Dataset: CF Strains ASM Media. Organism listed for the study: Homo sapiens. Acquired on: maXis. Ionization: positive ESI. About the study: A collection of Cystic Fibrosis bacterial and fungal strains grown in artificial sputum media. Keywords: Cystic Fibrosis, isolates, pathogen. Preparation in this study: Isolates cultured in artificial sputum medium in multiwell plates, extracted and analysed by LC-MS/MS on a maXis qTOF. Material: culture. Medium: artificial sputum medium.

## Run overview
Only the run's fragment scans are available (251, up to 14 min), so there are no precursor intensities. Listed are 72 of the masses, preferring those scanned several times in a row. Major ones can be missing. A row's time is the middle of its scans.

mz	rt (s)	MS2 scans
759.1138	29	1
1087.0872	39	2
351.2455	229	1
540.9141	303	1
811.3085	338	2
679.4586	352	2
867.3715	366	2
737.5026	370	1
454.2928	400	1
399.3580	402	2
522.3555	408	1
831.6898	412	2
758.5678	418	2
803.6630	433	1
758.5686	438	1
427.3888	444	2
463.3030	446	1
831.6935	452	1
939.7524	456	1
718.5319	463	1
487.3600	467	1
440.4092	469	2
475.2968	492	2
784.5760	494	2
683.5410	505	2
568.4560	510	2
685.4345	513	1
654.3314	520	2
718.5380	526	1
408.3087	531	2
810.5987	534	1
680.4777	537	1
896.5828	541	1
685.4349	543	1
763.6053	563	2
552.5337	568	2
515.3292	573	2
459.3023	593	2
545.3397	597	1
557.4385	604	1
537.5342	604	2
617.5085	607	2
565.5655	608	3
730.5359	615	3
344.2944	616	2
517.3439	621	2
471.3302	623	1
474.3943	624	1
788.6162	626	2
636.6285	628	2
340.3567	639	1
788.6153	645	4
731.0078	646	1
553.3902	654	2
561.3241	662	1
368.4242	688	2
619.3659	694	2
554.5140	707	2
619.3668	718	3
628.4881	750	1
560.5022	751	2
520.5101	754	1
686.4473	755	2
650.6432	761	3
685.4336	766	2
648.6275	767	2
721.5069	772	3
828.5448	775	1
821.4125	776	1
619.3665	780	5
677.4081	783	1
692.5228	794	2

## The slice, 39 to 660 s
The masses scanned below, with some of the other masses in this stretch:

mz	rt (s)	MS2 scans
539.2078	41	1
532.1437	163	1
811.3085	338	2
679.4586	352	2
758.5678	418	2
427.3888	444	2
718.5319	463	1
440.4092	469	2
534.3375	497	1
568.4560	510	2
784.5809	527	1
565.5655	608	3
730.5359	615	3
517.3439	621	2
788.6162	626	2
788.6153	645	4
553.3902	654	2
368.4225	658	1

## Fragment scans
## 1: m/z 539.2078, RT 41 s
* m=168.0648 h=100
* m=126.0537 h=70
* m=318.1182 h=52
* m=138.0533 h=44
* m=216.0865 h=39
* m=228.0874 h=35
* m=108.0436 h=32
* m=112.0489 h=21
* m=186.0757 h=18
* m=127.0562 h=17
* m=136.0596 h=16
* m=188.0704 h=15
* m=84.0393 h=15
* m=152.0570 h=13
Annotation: Peaks explained: 168.0648 C8H10NO3+, 126.0537 C6H8NO2+. Likely (DAG)(NAM)-None, CC(=O)NC1C(OC2C(CO)OC(O)C(NC(C)=O)C2OC(C)C(=O)O)OC(COC(C)=O)C(O)C1O or a close isomer (C21H34N2O14, [M+H]+).

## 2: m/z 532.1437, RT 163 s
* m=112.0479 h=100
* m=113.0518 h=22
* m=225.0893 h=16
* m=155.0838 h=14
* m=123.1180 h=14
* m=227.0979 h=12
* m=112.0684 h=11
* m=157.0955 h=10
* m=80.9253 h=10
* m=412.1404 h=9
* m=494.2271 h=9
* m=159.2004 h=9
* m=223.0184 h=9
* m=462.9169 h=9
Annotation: Fragment formulas: 155.0838 C5H16O3P+, 123.1180 C9H15+. Best ion formula, uncertain: C19H27N5O11P+.

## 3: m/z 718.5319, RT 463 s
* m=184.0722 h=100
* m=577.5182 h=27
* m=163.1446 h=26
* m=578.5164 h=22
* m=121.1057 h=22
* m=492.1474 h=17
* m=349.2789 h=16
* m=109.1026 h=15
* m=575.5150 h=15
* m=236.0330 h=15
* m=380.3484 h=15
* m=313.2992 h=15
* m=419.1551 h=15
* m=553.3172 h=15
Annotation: Best ion formula, uncertain: C39H77NO8P+. A better scan would help confirm this.

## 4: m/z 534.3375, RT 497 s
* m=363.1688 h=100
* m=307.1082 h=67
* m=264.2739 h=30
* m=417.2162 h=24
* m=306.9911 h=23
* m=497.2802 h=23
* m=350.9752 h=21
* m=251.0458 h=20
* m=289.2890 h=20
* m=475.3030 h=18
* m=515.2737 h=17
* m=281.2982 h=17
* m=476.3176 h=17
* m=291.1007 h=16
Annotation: Best ion formula, uncertain: C30H49NO5P+. A better scan would help confirm this.

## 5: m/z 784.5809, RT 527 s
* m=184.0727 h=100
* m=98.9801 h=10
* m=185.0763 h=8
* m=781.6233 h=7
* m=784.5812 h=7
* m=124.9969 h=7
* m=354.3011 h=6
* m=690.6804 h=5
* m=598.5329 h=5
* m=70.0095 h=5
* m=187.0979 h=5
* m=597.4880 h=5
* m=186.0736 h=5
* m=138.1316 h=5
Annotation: Fragments: 597.4880 C32H70O7P+, 354.3011 C21H40NO3+, 187.0979 C9H15O4+, 184.0727 C5H15NO4P+. Likely formula C44H82NO8P ([M+H]+, ion C44H83NO8P+).

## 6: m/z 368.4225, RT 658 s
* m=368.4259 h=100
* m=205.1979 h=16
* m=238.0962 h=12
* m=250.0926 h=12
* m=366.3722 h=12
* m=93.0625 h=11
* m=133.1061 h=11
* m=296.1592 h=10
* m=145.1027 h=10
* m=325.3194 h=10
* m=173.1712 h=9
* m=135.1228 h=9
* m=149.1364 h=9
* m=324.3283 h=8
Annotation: Best ion formula, uncertain: C25H54N+. A better scan would help confirm this.

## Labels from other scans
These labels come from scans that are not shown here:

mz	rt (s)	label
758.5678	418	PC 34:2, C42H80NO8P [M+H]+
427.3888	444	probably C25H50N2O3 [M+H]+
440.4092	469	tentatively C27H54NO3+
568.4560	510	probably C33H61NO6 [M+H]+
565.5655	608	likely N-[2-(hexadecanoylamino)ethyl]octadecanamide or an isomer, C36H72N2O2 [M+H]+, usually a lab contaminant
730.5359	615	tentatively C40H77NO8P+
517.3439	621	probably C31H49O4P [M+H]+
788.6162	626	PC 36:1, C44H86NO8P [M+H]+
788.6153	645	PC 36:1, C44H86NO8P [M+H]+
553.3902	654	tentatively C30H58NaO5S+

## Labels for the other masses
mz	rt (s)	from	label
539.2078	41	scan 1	likely (DAG)(NAM)-None or an isomer, C21H34N2O14 [M+H]+
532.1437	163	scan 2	tentatively C19H27N5O11P+
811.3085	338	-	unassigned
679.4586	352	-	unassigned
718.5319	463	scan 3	tentatively C39H77NO8P+
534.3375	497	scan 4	tentatively C30H49NO5P+
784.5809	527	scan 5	probably C44H82NO8P [M+H]+
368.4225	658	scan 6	tentatively C25H54N+